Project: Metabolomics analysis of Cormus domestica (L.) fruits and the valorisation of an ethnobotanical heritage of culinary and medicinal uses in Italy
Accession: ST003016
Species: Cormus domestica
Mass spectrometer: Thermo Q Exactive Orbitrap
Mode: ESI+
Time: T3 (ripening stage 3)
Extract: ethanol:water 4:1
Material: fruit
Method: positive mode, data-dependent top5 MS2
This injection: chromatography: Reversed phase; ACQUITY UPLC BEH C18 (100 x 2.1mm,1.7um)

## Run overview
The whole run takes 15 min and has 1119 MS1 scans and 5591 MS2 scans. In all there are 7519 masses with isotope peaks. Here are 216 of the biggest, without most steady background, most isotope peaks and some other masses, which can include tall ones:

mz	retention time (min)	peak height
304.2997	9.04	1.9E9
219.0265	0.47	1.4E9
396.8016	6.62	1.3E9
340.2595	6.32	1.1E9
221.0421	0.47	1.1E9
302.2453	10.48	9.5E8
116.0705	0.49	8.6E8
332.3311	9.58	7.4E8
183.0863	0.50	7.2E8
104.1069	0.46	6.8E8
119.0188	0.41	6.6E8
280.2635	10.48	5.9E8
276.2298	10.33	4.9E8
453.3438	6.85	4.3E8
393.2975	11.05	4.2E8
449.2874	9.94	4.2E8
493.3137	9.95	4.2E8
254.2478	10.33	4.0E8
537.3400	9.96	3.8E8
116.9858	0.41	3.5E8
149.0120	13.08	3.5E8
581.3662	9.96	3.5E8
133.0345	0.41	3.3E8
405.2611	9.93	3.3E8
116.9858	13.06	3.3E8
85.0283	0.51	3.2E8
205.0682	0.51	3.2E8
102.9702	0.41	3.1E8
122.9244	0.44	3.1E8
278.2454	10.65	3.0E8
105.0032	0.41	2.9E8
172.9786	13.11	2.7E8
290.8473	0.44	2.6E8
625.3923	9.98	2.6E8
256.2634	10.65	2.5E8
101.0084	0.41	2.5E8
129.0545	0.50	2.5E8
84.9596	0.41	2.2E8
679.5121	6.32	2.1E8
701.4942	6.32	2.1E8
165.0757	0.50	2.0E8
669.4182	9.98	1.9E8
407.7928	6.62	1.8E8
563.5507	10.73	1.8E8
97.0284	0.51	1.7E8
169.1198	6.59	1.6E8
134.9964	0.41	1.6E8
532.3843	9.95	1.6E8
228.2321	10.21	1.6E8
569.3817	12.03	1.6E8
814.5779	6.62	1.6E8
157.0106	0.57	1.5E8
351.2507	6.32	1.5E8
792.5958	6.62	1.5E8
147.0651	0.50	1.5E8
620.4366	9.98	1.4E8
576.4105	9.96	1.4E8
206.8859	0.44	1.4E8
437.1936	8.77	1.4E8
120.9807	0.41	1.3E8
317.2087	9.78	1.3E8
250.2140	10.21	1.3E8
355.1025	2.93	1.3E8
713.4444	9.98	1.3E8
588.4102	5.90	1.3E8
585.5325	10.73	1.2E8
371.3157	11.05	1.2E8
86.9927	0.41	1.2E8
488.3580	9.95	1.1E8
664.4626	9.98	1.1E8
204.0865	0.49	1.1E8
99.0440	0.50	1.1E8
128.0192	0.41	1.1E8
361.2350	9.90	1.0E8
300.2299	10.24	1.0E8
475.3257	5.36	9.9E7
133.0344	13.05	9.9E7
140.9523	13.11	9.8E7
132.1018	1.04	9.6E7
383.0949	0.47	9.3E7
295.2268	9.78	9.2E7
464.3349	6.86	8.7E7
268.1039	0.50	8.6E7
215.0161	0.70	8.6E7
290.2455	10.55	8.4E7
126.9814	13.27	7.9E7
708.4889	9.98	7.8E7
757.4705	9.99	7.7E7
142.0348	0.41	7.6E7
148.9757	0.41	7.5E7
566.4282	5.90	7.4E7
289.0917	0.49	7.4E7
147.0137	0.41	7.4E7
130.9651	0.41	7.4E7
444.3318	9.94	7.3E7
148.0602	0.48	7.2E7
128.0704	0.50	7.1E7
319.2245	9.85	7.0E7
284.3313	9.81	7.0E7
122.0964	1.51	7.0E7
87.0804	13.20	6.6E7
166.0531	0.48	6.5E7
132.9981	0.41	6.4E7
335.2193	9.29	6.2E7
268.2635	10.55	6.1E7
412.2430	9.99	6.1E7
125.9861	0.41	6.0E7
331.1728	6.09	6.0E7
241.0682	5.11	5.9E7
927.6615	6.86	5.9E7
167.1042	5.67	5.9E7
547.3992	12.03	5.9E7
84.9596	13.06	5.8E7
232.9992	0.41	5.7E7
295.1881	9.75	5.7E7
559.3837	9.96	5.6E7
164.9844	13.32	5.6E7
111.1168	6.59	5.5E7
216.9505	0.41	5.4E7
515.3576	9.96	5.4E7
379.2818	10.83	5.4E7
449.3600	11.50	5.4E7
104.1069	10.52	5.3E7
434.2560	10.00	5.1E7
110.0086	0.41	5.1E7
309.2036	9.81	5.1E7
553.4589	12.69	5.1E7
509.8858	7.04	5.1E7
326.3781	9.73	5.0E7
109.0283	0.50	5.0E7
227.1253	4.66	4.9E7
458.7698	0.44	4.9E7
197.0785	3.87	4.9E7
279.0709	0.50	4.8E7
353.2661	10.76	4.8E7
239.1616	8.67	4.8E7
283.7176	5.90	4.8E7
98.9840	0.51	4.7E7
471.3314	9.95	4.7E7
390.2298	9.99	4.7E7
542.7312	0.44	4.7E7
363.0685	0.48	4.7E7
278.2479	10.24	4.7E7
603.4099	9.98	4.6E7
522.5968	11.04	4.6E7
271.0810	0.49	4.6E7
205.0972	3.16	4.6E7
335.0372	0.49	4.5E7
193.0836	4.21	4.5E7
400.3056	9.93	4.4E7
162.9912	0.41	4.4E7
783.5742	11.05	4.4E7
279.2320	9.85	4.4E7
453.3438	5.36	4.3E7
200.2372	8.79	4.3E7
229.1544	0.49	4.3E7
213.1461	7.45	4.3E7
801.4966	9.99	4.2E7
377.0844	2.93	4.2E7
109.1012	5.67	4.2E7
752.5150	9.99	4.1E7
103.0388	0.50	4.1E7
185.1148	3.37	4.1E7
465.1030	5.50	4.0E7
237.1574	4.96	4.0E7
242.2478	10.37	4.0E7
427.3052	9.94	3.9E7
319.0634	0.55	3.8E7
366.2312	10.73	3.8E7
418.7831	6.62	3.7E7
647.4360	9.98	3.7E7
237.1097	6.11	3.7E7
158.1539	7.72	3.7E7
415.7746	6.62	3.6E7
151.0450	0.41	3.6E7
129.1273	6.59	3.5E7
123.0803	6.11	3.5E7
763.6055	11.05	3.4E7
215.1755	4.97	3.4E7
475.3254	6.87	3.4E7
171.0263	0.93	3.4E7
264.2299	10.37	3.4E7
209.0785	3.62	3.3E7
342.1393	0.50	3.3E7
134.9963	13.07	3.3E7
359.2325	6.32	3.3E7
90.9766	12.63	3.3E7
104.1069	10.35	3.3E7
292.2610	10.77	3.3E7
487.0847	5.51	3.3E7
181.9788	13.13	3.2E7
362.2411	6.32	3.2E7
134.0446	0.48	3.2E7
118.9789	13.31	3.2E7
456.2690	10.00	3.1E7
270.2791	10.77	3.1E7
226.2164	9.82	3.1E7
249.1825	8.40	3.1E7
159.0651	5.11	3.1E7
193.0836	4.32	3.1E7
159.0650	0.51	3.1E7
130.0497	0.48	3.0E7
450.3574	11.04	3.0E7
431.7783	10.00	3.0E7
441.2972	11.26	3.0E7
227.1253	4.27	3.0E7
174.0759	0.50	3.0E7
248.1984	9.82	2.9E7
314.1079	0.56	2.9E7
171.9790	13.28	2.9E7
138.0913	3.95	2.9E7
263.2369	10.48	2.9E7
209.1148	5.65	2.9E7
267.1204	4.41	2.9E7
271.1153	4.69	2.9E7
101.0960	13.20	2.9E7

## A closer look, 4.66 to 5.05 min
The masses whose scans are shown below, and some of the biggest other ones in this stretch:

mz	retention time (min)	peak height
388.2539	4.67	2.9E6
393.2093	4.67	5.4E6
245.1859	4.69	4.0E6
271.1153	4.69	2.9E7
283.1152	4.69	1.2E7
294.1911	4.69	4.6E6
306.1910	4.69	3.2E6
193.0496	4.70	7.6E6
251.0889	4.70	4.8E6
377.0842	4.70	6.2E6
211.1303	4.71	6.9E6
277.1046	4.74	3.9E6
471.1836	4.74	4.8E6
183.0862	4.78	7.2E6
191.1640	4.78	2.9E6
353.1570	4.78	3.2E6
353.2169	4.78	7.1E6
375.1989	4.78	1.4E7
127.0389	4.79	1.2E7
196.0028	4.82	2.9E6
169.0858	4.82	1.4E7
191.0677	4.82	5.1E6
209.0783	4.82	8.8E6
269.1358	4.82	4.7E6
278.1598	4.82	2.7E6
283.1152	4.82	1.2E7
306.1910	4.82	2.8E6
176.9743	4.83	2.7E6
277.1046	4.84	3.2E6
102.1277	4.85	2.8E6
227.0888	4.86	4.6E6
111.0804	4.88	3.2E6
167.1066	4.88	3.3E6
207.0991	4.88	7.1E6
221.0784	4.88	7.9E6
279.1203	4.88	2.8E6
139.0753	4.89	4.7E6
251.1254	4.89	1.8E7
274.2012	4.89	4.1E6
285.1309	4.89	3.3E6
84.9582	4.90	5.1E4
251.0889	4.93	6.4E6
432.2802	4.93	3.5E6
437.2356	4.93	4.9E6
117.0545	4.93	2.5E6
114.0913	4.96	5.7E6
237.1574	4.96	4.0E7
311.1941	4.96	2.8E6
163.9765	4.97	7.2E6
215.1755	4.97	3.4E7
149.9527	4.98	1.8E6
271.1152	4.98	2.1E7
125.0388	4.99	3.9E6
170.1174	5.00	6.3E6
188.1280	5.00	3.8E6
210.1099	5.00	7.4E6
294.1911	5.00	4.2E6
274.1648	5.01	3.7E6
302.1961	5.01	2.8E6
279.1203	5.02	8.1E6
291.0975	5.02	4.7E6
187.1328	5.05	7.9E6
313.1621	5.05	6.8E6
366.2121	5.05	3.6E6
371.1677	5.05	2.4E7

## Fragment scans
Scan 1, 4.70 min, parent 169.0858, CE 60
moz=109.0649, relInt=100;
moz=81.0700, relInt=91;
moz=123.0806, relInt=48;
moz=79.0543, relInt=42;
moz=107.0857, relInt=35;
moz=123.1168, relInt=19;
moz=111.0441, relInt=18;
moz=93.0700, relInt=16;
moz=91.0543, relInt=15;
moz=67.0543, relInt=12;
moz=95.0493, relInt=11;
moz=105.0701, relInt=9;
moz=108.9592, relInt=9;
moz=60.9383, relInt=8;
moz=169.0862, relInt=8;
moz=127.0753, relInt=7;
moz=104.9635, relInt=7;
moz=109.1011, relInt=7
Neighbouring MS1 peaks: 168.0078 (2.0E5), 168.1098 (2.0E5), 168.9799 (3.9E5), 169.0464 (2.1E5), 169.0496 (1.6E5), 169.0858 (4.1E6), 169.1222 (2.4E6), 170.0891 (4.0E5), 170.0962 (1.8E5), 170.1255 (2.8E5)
Ion C9H13O3+, likely [M+H]+ of C9H12O3; structure open.
Candidates for C9H12O3 [M+H]+, with the chance of each: 3-methyl-2-(3-oxobutyl)-2H-furan-5-one, CC(=O)CCC1OC(=O)C=C1C (26%); 3,5-dimethyl-5-(2-oxopropyl)furan-2-one, CC(=O)CC1(C)C=C(C)C(=O)O1 (14%); CC(=O)CCC1=C(C)COC1=O (in silico) (5%); not listed (55%)
Fragment ions: m/z 67.0543 C5H7+ (loss of C4H6O3); m/z 79.0543 C6H7+ (loss of C3H6O3); m/z 81.0700 C6H9+ (loss of C3H4O3); m/z 91.0543 C7H7+ (loss of C2H6O3); m/z 93.0700 C7H9+ (loss of C2H4O3); m/z 95.0493 C6H7O+ (loss of C3H6O2); m/z 105.0701 C8H9+ (loss of CH2O2 + H2O); m/z 107.0857 C8H11+ (loss of CH2O3); m/z 109.0649 C7H9O+ (loss of C2H4O2); m/z 111.0441 C6H7O2+ (loss of C3H6O); m/z 123.0806 C8H11O+ (loss of CH2O2); m/z 127.0753 C7H11O2+ (loss of C2H2O); m/z 169.0862 C9H13O3+ precursor

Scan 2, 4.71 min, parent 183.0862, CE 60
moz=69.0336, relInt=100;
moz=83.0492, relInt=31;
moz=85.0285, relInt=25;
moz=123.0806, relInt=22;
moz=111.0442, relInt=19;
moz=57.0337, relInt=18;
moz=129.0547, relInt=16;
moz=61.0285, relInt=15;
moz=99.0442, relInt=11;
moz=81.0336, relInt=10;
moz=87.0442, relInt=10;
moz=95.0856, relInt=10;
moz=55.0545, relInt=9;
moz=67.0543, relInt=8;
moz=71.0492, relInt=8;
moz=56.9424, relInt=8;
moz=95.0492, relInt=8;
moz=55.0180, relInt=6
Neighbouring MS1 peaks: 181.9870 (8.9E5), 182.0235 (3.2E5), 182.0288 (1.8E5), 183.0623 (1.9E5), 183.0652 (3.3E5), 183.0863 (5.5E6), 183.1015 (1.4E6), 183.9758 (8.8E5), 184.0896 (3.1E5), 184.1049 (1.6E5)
Tentative: Mannitol (C6H14O6, [M+H]+), OCC(O)C(O)C(O)C(O)CO, or a close isomer. Compound class: Organic oxygen compounds / Organooxygen compounds.
Fragment ions: m/z 55.0180 C3H3O+; m/z 55.0545 C4H7+; m/z 57.0337 C3H5O+; m/z 61.0285 C2H5O2+ (loss of C4H10O4); m/z 67.0543 C5H7+; m/z 69.0336 C4H5O+; m/z 71.0492 C4H7O+; m/z 81.0336 C5H5O+; m/z 83.0492 C5H7O+; m/z 85.0285 C4H5O2+; m/z 87.0442 C4H7O2+; m/z 99.0442 C5H7O2+; m/z 111.0442 C6H7O2+; m/z 129.0547 C6H9O3+ (loss of 3 H2O)

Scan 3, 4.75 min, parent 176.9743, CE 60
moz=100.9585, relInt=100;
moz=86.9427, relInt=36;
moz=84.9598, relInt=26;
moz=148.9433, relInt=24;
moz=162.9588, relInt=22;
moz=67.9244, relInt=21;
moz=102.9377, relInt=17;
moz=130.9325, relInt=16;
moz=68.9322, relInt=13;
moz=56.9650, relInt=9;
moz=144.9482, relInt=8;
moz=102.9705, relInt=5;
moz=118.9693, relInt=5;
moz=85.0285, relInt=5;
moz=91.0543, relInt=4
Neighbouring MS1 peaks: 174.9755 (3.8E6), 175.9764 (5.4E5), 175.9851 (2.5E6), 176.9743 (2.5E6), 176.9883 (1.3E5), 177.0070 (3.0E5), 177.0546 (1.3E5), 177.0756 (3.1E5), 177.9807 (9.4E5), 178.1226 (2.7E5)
Reads as inorganic or metal-containing ion.

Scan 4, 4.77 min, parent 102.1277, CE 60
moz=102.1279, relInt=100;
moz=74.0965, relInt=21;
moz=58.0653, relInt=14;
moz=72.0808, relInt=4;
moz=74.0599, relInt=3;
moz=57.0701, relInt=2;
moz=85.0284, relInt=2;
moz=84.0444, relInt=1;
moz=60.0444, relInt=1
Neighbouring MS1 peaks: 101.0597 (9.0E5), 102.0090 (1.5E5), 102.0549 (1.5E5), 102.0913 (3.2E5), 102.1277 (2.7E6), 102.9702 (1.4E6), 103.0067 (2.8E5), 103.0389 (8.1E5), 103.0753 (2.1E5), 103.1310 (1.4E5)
Ion C6H16N+, likely [M+H]+ of C6H15N; structure open. Class: Organonitrogen compounds.
Candidates for C6H15N [M+H]+, with the chance of each: Triethylamine, CCN(CC)CC (56%); not listed (44%)
Fragment ions: m/z 57.0701 C4H9+ (loss of C2H7N); m/z 58.0653 C3H8N+ (loss of C3H8); m/z 72.0808 C4H10N+ (loss of C2H6); m/z 74.0965 C4H12N+ (loss of C2H4); m/z 102.1279 C6H16N+ precursor

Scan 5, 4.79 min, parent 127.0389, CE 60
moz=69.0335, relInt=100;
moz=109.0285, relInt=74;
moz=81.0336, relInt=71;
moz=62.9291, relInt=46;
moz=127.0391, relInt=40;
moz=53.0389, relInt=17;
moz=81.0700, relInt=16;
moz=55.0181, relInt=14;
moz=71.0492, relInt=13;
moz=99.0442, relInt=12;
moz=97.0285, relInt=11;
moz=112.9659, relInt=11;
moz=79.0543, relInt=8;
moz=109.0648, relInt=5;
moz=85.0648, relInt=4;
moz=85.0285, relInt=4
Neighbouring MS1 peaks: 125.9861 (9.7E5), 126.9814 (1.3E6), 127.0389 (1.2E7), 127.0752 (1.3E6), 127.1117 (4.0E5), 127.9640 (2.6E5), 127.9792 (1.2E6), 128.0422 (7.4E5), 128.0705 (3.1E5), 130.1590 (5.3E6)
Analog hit: Monomethyl glutaric acid | COC(=O)CCCC(=O)O | [M+H-H2O]+ | delta -2.0157 | -H2. Ion formula C6H7O3+. The link is tentative.
Fragment ions: m/z 53.0389 C4H5+ (loss of C2H2O3); m/z 55.0181 C3H3O+ (loss of C3H4O2); m/z 69.0335 C4H5O+ (loss of C2H2O2); m/z 71.0492 C4H7O+ (loss of C2O2); m/z 81.0336 C5H5O+ (loss of CH2O2); m/z 85.0285 C4H5O2+ (loss of C2H2O); m/z 97.0285 C5H5O2+ (loss of CH2O); m/z 99.0442 C5H7O2+ (loss of CO); m/z 109.0285 C6H5O2+ (loss of H2O); m/z 127.0391 C6H7O3+ precursor

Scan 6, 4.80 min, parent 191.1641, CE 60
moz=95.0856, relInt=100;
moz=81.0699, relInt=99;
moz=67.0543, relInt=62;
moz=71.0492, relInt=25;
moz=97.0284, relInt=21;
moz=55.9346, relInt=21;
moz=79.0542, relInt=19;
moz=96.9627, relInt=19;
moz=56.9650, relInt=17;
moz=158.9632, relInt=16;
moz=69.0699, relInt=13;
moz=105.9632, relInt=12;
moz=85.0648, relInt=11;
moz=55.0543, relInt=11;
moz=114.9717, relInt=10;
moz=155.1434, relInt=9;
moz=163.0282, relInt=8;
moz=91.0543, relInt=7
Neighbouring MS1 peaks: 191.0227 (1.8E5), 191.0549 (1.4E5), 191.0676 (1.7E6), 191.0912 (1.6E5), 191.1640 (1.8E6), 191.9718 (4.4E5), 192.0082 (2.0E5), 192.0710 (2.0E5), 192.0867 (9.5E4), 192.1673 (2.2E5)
Ion C10H23O3+, likely [M+H]+ of C10H22O3; structure open.
Fragment ions: m/z 55.0543 C4H7+; m/z 67.0543 C5H7+; m/z 69.0699 C5H9+; m/z 71.0492 C4H7O+; m/z 79.0542 C6H7+; m/z 81.0699 C6H9+; m/z 85.0648 C5H9O+; m/z 95.0856 C7H11+; m/z 155.1434 C10H19O+ (loss of 2 H2O)

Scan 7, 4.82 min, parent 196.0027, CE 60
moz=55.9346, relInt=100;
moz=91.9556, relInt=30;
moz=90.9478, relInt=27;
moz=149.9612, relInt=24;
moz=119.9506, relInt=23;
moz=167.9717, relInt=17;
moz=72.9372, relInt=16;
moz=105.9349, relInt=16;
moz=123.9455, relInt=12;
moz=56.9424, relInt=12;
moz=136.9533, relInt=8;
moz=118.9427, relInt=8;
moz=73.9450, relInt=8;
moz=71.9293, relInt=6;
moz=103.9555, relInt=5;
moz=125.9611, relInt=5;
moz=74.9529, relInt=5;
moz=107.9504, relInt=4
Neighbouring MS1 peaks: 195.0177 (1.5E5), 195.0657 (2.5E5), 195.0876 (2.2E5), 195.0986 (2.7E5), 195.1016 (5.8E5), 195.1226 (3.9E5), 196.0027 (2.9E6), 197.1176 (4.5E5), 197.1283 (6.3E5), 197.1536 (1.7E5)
Reads as inorganic or metal-containing ion.

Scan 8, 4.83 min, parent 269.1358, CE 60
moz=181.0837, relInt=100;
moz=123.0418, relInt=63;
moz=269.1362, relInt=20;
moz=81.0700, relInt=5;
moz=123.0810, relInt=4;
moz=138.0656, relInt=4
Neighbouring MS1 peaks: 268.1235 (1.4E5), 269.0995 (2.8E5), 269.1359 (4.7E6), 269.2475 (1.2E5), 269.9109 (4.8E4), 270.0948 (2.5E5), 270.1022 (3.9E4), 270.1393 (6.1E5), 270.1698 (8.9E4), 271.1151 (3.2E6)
Best ion formula, uncertain: C12H22NaO5+.
Fragment ions: m/z 81.0700 C6H9+ (loss of C6H13NaO5); m/z 123.0418 C5H8NaO2+ (loss of C7H14O3); m/z 123.0810 C8H11O+; m/z 181.0837 C8H14NaO3+ (loss of C4H8O2); m/z 269.1362 C12H22NaO5+ precursor

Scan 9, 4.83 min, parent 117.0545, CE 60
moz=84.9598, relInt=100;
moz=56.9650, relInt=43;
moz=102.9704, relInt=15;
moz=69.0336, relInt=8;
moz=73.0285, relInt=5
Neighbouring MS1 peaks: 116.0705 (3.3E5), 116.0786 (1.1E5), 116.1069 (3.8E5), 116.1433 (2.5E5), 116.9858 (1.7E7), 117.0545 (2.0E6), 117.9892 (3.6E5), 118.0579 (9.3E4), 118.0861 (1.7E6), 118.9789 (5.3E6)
Composition C5H9O3+; not identified further. A better scan would help confirm this. Much of the strong signal is not assigned to this ion. The spectrum may be mixed.

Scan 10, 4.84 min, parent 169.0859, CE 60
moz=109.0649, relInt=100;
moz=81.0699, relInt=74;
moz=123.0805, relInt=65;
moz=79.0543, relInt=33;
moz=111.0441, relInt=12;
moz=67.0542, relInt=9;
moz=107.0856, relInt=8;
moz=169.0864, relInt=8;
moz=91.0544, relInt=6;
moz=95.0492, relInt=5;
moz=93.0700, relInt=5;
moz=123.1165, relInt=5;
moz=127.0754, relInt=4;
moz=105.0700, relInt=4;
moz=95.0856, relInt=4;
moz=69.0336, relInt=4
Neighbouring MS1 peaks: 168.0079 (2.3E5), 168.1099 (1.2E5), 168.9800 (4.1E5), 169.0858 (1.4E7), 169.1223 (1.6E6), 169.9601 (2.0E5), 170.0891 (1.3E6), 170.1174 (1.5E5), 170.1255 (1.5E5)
Composition C9H13O3+; not identified further.
Fragment ions: m/z 67.0542 C5H7+ (loss of C4H6O3); m/z 69.0336 C4H5O+ (loss of C5H8O2); m/z 79.0543 C6H7+ (loss of C3H6O3); m/z 81.0699 C6H9+ (loss of C3H4O3); m/z 91.0544 C7H7+ (loss of C2H6O3); m/z 93.0700 C7H9+ (loss of C2H4O3); m/z 95.0492 C6H7O+ (loss of C3H6O2); m/z 95.0856 C7H11+ (loss of C2H2O3); m/z 105.0700 C8H9+ (loss of CH2O2 + H2O); m/z 107.0856 C8H11+ (loss of CH2O3); m/z 109.0649 C7H9O+ (loss of C2H4O2); m/z 111.0441 C6H7O2+ (loss of C3H6O); m/z 123.0805 C8H11O+ (loss of CH2O2); m/z 127.0754 C7H11O2+ (loss of C2H2O); m/z 169.0864 C9H13O3+ precursor

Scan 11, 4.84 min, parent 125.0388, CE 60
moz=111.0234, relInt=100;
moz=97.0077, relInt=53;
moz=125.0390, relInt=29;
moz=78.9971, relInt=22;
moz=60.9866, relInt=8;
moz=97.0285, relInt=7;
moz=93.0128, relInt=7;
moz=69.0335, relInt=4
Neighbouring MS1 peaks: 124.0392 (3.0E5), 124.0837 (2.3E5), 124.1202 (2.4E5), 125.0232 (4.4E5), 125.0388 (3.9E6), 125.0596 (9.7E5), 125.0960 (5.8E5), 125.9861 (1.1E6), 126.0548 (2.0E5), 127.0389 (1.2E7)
Probably not a sample metabolite as such: aluminium adduct ion, AlC2H10O4+.

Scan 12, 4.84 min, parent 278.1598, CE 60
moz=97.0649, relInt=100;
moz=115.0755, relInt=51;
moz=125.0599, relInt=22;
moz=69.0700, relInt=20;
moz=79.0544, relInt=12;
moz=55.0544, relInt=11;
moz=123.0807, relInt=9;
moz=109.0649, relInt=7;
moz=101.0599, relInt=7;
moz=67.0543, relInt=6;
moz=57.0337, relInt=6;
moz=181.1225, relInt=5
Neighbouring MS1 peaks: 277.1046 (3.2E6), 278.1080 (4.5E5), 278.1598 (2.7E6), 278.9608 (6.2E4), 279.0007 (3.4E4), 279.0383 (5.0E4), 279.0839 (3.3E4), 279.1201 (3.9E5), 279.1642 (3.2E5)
Composition C12H24NO6+; not identified further.
Fragment ions: m/z 55.0544 C4H7+; m/z 57.0337 C3H5O+; m/z 67.0543 C5H7+; m/z 69.0700 C5H9+; m/z 79.0544 C6H7+; m/z 97.0649 C6H9O+ (loss of C6H15NO5); m/z 101.0599 C5H9O2+ (loss of C7H15NO4); m/z 109.0649 C7H9O+; m/z 115.0755 C6H11O2+ (loss of C6H13NO4); m/z 123.0807 C8H11O+; m/z 125.0599 C7H9O2+; m/z 181.1225 C11H17O2+

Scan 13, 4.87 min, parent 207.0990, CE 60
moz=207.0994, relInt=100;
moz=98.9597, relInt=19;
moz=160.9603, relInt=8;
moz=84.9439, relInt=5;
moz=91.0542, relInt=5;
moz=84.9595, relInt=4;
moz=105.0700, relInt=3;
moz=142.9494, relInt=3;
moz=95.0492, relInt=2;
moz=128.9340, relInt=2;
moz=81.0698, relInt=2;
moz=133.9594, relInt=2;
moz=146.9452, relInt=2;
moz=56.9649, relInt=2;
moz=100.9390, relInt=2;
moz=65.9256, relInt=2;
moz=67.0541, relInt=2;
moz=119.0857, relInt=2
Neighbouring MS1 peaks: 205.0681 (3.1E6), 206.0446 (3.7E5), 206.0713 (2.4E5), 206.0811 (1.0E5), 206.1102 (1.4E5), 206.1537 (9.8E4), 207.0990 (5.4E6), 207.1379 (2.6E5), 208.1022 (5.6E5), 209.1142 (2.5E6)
Best ion formula, uncertain: C10H16NaO3+.

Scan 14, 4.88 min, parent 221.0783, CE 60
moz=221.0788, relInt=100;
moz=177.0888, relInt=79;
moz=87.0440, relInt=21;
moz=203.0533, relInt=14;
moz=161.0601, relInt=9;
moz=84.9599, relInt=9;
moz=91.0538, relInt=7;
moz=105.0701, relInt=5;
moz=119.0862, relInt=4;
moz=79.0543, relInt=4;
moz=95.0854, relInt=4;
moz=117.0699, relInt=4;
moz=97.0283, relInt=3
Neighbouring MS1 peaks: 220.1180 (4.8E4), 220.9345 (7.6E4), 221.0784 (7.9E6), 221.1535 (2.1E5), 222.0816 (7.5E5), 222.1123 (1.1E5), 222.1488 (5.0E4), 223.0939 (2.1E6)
Ion C10H14NaO4+, likely [M+Na]+ of C10H14O4; structure open.
Fragment ions: m/z 79.0543 C6H7+ (loss of C4H7NaO4); m/z 87.0440 C4H7O2+ (loss of C6H7NaO2); m/z 91.0538 C7H7+ (loss of C3H7NaO4); m/z 95.0854 C7H11+ (loss of C3H3NaO4); m/z 97.0283 C5H5O2+ (loss of C5H9NaO2); m/z 105.0701 C8H9+ (loss of C2H5NaO4); m/z 117.0699 C9H9+; m/z 119.0862 C9H11+ (loss of CH3NaO4); m/z 161.0601 C10H9O2+; m/z 177.0888 C9H14NaO2+ (loss of CO2); m/z 221.0788 C10H14NaO4+ precursor

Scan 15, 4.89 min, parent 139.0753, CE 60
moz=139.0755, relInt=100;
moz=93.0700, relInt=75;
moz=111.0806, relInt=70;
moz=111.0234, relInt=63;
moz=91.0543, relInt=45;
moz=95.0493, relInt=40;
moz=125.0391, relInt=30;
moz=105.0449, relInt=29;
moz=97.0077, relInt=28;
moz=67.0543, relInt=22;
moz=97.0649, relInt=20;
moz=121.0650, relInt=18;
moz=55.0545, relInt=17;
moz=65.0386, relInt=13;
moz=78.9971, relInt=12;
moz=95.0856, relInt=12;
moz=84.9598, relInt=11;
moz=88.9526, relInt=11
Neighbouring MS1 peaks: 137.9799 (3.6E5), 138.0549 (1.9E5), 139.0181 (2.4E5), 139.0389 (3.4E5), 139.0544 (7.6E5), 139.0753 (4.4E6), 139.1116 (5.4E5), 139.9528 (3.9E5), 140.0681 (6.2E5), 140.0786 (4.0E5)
Composition C8H11O2+; not identified further.
Fragment ions: m/z 55.0545 C4H7+ (loss of C4H4O2); m/z 65.0386 C5H5+ (loss of C3H6O2); m/z 67.0543 C5H7+ (loss of C3H4O2); m/z 91.0543 C7H7+ (loss of CH4O2); m/z 93.0700 C7H9+ (loss of CH2O2); m/z 95.0493 C6H7O+ (loss of C2H4O); m/z 95.0856 C7H11+ (loss of CO2); m/z 97.0649 C6H9O+ (loss of C2H2O); m/z 111.0806 C7H11O+ (loss of CO); m/z 121.0650 C8H9O+ (loss of H2O); m/z 139.0755 C8H11O2+ precursor

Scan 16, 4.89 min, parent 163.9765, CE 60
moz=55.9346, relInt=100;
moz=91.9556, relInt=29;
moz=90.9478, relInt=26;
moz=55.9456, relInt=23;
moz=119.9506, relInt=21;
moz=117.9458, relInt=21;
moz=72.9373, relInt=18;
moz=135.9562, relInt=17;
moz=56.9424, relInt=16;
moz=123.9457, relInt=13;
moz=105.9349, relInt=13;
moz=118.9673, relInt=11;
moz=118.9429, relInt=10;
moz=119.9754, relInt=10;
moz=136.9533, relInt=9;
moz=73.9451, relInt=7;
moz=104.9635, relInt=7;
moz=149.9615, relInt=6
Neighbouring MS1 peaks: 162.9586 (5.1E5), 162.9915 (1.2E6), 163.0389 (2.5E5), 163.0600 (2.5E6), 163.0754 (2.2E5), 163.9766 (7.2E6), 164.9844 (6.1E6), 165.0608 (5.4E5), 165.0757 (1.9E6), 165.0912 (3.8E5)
Reads as inorganic or metal-containing ion.

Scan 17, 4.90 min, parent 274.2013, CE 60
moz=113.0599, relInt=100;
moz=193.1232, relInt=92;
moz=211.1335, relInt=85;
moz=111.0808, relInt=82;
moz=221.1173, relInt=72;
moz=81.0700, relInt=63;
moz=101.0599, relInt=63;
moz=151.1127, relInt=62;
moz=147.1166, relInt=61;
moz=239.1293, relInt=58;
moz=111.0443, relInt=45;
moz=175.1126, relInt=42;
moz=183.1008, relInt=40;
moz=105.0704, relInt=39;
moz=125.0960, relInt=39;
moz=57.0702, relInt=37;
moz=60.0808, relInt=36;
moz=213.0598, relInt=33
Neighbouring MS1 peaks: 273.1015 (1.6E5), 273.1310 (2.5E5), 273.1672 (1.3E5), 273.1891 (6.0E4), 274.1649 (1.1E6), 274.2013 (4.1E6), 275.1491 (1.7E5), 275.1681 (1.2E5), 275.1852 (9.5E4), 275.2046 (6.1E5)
Composition C14H28NO4+; not identified further.
Fragment ions: m/z 57.0702 C4H9+; m/z 81.0700 C6H9+ (loss of C8H19NO4); m/z 101.0599 C5H9O2+ (loss of C9H19NO2); m/z 105.0704 C8H9+; m/z 111.0443 C6H7O2+; m/z 111.0808 C7H11O+ (loss of C7H17NO3); m/z 113.0599 C6H9O2+ (loss of C8H19NO2); m/z 125.0960 C8H13O+ (loss of C6H15NO3); m/z 147.1166 C11H15+; m/z 175.1126 C12H15O+; m/z 193.1232 C12H17O2+; m/z 211.1335 C12H19O3+

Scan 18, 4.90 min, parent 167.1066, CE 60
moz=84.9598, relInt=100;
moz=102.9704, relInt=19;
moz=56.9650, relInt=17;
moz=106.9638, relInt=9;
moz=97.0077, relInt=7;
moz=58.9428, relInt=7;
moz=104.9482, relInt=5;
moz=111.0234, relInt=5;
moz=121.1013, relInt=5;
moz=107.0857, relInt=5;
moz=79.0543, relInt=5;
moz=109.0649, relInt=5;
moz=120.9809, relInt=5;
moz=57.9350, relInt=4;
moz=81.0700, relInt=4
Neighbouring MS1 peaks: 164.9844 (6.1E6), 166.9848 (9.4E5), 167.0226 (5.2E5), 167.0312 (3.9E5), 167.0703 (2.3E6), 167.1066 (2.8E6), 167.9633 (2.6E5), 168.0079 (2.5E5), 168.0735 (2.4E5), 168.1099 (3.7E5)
Ion C10H15O2+, likely [M+H]+ of C10H14O2; structure open. Much of the strong signal is not assigned to this ion. The spectrum may be mixed.

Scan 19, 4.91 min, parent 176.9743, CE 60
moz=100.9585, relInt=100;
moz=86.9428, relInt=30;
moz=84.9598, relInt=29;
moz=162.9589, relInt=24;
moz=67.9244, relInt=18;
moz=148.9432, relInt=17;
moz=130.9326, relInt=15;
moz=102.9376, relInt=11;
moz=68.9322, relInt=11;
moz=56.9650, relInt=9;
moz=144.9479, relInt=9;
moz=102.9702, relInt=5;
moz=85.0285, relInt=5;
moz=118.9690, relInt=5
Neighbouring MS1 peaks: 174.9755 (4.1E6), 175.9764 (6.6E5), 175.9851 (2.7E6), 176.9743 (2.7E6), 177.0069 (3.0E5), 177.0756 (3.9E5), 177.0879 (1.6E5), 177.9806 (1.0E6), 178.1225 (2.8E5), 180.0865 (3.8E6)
Reads as inorganic or metal-containing ion.

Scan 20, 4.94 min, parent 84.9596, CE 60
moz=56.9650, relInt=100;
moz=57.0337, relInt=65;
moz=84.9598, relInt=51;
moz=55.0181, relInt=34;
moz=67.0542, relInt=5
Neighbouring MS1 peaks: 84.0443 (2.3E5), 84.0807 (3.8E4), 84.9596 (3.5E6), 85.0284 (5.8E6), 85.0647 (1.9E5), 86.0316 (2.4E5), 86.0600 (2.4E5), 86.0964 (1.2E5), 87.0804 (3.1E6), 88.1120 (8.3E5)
Reads as inorganic or metal-containing ion. A better scan would help confirm this. The spectrum may be mixed.

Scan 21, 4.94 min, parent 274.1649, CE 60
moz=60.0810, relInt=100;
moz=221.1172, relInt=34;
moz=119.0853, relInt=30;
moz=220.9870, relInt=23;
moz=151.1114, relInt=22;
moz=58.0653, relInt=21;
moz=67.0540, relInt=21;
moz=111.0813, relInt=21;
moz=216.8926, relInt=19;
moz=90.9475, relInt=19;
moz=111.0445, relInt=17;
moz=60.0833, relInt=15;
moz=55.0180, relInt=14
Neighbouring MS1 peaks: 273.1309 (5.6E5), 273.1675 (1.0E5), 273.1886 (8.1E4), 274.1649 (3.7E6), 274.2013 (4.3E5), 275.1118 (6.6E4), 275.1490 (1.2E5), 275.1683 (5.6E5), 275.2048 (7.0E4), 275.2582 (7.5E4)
Best ion formula, uncertain: C13H24NO5+.
Fragment ions: m/z 55.0180 C3H3O+; m/z 58.0653 C3H8N+; m/z 60.0810 C3H10N+; m/z 67.0540 C5H7+; m/z 111.0445 C6H7O2+ (loss of C7H17NO3); m/z 111.0813 C7H11O+ (loss of C6H13NO4); m/z 119.0853 C9H11+; m/z 151.1114 C10H15O+ (loss of C3H9NO4); m/z 221.1172 C13H17O3+ (loss of 2 H2O + NH3)

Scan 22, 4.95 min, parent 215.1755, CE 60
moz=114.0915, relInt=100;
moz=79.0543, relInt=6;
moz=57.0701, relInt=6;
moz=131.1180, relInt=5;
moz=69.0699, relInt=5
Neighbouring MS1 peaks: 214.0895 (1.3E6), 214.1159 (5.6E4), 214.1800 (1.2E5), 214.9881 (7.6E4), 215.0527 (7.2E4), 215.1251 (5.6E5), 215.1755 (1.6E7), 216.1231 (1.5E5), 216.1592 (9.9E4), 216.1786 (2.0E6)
Ion C11H23N2O2+, likely [M+H]+ of C11H22N2O2; structure open. Class: Fatty Acyls.
Candidates for C11H22N2O2 [M+H]+, with the chance of each: 6-(pentanoylamino)hexanamide, CCCCC(=O)NCCCCCC(N)=O (43%); not listed (57%)
Fragment ions: m/z 57.0701 C4H9+ (loss of C7H14N2O2); m/z 69.0699 C5H9+ (loss of C6H14N2O2); m/z 79.0543 C6H7+; m/z 114.0915 C6H12NO+ (loss of C5H11NO); m/z 131.1180 C6H15N2O+ (loss of C5H8O)

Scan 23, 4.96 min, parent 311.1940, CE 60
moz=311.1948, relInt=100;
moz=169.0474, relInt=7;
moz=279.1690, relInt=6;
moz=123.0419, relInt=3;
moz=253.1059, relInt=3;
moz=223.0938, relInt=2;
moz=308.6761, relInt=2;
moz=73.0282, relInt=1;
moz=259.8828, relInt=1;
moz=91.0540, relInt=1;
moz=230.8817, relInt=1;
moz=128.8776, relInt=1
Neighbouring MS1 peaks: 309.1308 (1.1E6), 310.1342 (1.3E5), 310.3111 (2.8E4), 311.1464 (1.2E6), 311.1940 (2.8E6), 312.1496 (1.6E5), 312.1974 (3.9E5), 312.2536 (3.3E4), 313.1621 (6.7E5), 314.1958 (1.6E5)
Formula candidates: C14H28N2NaO4+ 0.14. Mass differences fit CH4O to 279.1690. Small ions: 91.0540 C7H7+, 73.0282 C3H5O2+.

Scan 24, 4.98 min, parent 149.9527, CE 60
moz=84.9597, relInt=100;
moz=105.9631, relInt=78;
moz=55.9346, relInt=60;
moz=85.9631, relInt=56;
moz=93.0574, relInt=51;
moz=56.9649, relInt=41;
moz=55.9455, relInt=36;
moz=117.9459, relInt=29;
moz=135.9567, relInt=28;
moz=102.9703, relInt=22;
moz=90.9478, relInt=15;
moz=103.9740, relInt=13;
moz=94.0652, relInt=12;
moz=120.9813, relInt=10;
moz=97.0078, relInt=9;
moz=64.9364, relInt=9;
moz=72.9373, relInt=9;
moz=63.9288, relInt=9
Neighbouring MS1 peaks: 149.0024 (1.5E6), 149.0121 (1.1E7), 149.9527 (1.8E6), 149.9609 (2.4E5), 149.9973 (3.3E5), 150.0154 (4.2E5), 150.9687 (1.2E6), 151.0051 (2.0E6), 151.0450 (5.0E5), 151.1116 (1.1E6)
Reads as inorganic or metal-containing ion.

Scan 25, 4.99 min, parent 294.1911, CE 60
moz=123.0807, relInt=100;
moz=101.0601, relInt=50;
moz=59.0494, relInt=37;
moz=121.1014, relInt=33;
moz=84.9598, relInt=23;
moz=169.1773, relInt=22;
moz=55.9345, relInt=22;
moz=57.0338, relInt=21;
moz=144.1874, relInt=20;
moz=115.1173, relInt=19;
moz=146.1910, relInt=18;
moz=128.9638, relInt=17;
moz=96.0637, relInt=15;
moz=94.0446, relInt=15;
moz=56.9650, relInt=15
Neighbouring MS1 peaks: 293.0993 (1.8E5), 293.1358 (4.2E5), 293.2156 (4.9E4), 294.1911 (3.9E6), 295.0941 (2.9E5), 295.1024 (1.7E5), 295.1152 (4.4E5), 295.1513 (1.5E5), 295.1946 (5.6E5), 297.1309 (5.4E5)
Best ion formula, uncertain: C13H28NO6+. This spectrum alone may not be enough to confirm it.
Fragment ions: m/z 57.0338 C3H5O+; m/z 59.0494 C3H7O+; m/z 101.0601 C5H9O2+ (loss of C8H19NO4); m/z 121.1014 C9H13+; m/z 123.0807 C8H11O+

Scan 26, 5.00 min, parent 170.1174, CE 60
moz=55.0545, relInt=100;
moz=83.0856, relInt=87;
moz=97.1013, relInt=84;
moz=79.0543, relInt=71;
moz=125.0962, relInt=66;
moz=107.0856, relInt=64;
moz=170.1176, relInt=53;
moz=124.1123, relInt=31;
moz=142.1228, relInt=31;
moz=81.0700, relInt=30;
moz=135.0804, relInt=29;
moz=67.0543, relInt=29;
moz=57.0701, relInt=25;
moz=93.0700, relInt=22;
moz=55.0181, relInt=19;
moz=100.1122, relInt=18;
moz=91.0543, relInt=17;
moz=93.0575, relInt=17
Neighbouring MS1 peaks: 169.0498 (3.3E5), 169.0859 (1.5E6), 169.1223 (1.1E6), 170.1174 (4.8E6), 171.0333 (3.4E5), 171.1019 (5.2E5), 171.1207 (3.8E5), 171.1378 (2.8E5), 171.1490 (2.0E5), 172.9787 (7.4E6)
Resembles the [M+H-H2O]+ spectrum of Azelaic acid (O=C(O)CCCCCCCC(=O)O, m/z 171.1016); the precursor differs by +HN -O. That gives C9H16NO2+. Reads as O replaced by NH (such as acid to amide). The link is tentative.
Fragment ions: m/z 55.0181 C3H3O+ (loss of C6H13NO); m/z 55.0545 C4H7+ (loss of C5H9NO2); m/z 67.0543 C5H7+ (loss of C4H9NO2); m/z 79.0543 C6H7+ (loss of C3H9NO2); m/z 81.0700 C6H9+ (loss of C3H7NO2); m/z 83.0856 C6H11+ (loss of C3H5NO2); m/z 91.0543 C7H7+; m/z 93.0700 C7H9+ (loss of C2H7NO2); m/z 97.1013 C7H13+ (loss of C2H3NO2); m/z 100.1122 C6H14N+ (loss of C3H2O2); m/z 107.0856 C8H11+ (loss of CH5NO2); m/z 124.1123 C8H14N+ (loss of CH2O2); m/z 125.0962 C8H13O+ (loss of CH3NO); m/z 135.0804 C9H11O+ (loss of H2O + NH3); m/z 170.1176 C9H16NO2+ precursor

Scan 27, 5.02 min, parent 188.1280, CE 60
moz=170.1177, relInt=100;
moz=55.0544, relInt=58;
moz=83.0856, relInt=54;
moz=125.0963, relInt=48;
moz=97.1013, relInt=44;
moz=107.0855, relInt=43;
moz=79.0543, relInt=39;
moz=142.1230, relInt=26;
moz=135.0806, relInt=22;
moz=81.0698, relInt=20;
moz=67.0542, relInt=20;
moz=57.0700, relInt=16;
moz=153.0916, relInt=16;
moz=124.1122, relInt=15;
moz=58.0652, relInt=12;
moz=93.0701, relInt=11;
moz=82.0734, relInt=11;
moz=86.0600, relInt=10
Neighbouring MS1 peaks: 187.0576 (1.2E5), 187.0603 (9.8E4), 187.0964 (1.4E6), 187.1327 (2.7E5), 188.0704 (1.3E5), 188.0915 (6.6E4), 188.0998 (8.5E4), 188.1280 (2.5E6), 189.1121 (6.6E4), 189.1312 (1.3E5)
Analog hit: Azelaic acid | O=C(O)CCCCCCCC(=O)O | [M+H]+ | delta -0.9840 | +HN -O. So [M+H]+ of C9H17NO3. The link is tentative.
Fragment ions: m/z 55.0544 C4H7+ (loss of C5H11NO3); m/z 57.0700 C4H9+ (loss of C5H9NO3); m/z 58.0652 C3H8N+ (loss of C6H10O3); m/z 67.0542 C5H7+ (loss of C4H11NO3); m/z 79.0543 C6H7+; m/z 81.0698 C6H9+ (loss of C3H9NO3); m/z 83.0856 C6H11+ (loss of C3H7NO3); m/z 86.0600 C4H8NO+ (loss of C5H10O2); m/z 93.0701 C7H9+; m/z 97.1013 C7H13+ (loss of C2H5NO3); m/z 107.0855 C8H11+; m/z 124.1122 C8H14N+ (loss of CH2O2 + H2O); m/z 125.0963 C8H13O+ (loss of CH5NO2); m/z 135.0806 C9H11O+ (loss of 2 H2O + NH3); m/z 142.1230 C8H16NO+ (loss of CH2O2); m/z 153.0916 C9H13O2+ (loss of H2O + NH3); m/z 170.1177 C9H16NO2+ (loss of H2O)

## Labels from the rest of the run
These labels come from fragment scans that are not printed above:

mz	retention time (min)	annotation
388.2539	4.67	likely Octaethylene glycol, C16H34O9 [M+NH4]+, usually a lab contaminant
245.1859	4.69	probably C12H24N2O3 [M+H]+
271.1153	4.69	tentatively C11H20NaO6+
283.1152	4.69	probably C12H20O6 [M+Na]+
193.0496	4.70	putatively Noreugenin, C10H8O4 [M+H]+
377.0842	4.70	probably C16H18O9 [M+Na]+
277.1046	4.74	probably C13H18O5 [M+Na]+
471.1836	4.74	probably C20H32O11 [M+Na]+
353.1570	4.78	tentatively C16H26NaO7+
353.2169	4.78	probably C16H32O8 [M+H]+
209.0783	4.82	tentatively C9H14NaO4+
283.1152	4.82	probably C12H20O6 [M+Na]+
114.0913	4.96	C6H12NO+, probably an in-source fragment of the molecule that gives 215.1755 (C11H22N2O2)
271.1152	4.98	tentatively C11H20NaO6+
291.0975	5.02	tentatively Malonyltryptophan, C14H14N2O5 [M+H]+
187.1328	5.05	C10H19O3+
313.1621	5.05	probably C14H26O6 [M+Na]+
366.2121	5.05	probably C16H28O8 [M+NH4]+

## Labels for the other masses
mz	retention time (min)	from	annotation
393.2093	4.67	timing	probably [M+Na]+ of the molecule that gives 388.2539 (likely Octaethylene glycol), usually a lab contaminant
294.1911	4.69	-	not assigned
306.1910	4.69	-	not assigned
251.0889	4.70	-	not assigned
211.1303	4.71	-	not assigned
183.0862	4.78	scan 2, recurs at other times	tentatively Mannitol or an isomer, C6H14O6 [M+H]+ (perhaps background, or a peak's tail)
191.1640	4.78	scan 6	probably C10H22O3 [M+H]+
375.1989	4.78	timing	probably [M+Na]+ of the molecule that gives 353.2169 (C16H32O8)
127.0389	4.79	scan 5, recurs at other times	C6H7O3+ (perhaps background, or a peak's tail)
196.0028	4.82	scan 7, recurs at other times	probably an inorganic or metal-containing ion (perhaps background, or a peak's tail)
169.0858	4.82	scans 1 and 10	probably C9H12O3 [M+H]+
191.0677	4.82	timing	probably [M+Na]+ of the molecule that gives 169.0858 (C9H12O3)
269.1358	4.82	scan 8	tentatively C12H22NaO5+
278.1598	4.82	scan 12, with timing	probably [M+NH4]+ of the molecule that gives 283.1152 (C12H20O6)
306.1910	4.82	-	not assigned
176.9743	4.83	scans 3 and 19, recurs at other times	probably an inorganic or metal-containing ion (perhaps background, or a peak's tail)
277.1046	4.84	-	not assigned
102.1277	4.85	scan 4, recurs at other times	probably C6H15N [M+H]+ (perhaps background, or a peak's tail)
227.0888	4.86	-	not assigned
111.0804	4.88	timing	probably an in-source fragment of the molecule that gives 274.2012 (C14H28NO4+)
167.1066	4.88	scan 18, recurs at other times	probably C10H14O2 [M+H]+ (the spectrum may be mixed) (perhaps background, or a peak's tail)
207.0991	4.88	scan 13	tentatively C10H16NaO3+
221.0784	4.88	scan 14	probably C10H14O4 [M+Na]+
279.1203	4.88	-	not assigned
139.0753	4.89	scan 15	C8H11O2+
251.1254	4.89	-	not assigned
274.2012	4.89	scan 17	C14H28NO4+
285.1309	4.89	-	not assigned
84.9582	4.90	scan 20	probably an inorganic or metal-containing ion
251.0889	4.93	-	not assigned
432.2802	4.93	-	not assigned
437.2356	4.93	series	likely an ethoxylated polymer, one of a series with steps of C2H4O
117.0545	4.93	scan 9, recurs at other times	probably C5H9O3+ (the spectrum may be mixed) (perhaps background, or a peak's tail)
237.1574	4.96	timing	probably [M+Na]+ of the molecule that gives 215.1755 (C11H22N2O2)
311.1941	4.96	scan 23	not assigned
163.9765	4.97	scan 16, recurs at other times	probably an inorganic or metal-containing ion (perhaps background, or a peak's tail)
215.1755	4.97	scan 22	probably C11H22N2O2 [M+H]+
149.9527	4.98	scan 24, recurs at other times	probably an inorganic or metal-containing ion (perhaps background, or a peak's tail)
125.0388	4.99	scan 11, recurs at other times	probably an aluminium adduct ion (perhaps background, or a peak's tail)
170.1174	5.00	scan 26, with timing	probably [M+H-H2O]+ of the molecule that gives 188.1280 (C9H17NO3)
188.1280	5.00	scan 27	probably C9H17NO3 [M+H]+
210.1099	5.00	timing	probably [M+Na]+ of the molecule that gives 188.1280 (C9H17NO3)
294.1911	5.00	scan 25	tentatively C13H28NO6+
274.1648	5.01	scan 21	tentatively C13H24NO5+
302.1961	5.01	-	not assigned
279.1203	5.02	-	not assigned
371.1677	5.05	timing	probably [M+Na]+ of the molecule that gives 366.2121 (C16H28O8)

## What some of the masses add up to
- At 4.67 min, 2 masses probably come from one molecule, likely Octaethylene glycol (C16H34O9), usually a lab contaminant: 388.2539 [M+NH4]+ and 393.2093 [M+Na]+.
- At 4.78 min, 2 masses probably come from one molecule, C16H32O8: 353.2169 [M+H]+ and 375.1989 [M+Na]+.
- At 4.82 min, 2 masses probably come from one molecule, C9H12O3: 169.0858 [M+H]+ and 191.0677 [M+Na]+.
- At 4.82 min, 2 masses probably come from one molecule, C12H20O6: 283.1152 [M+Na]+ and 278.1598 [M+NH4]+.
- At 4.97 min, 3 masses probably come from one molecule, C11H22N2O2: 215.1755 [M+H]+, 237.1574 [M+Na]+ and 114.0913 fragment.
- At 5.00 min, 3 masses probably come from one molecule, C9H17NO3: 188.1280 [M+H]+, 210.1099 [M+Na]+ and 170.1174 [M+H-H2O]+.
- At 5.05 min, 2 masses probably come from one molecule, C16H28O8: 366.2121 [M+NH4]+ and 371.1677 [M+Na]+.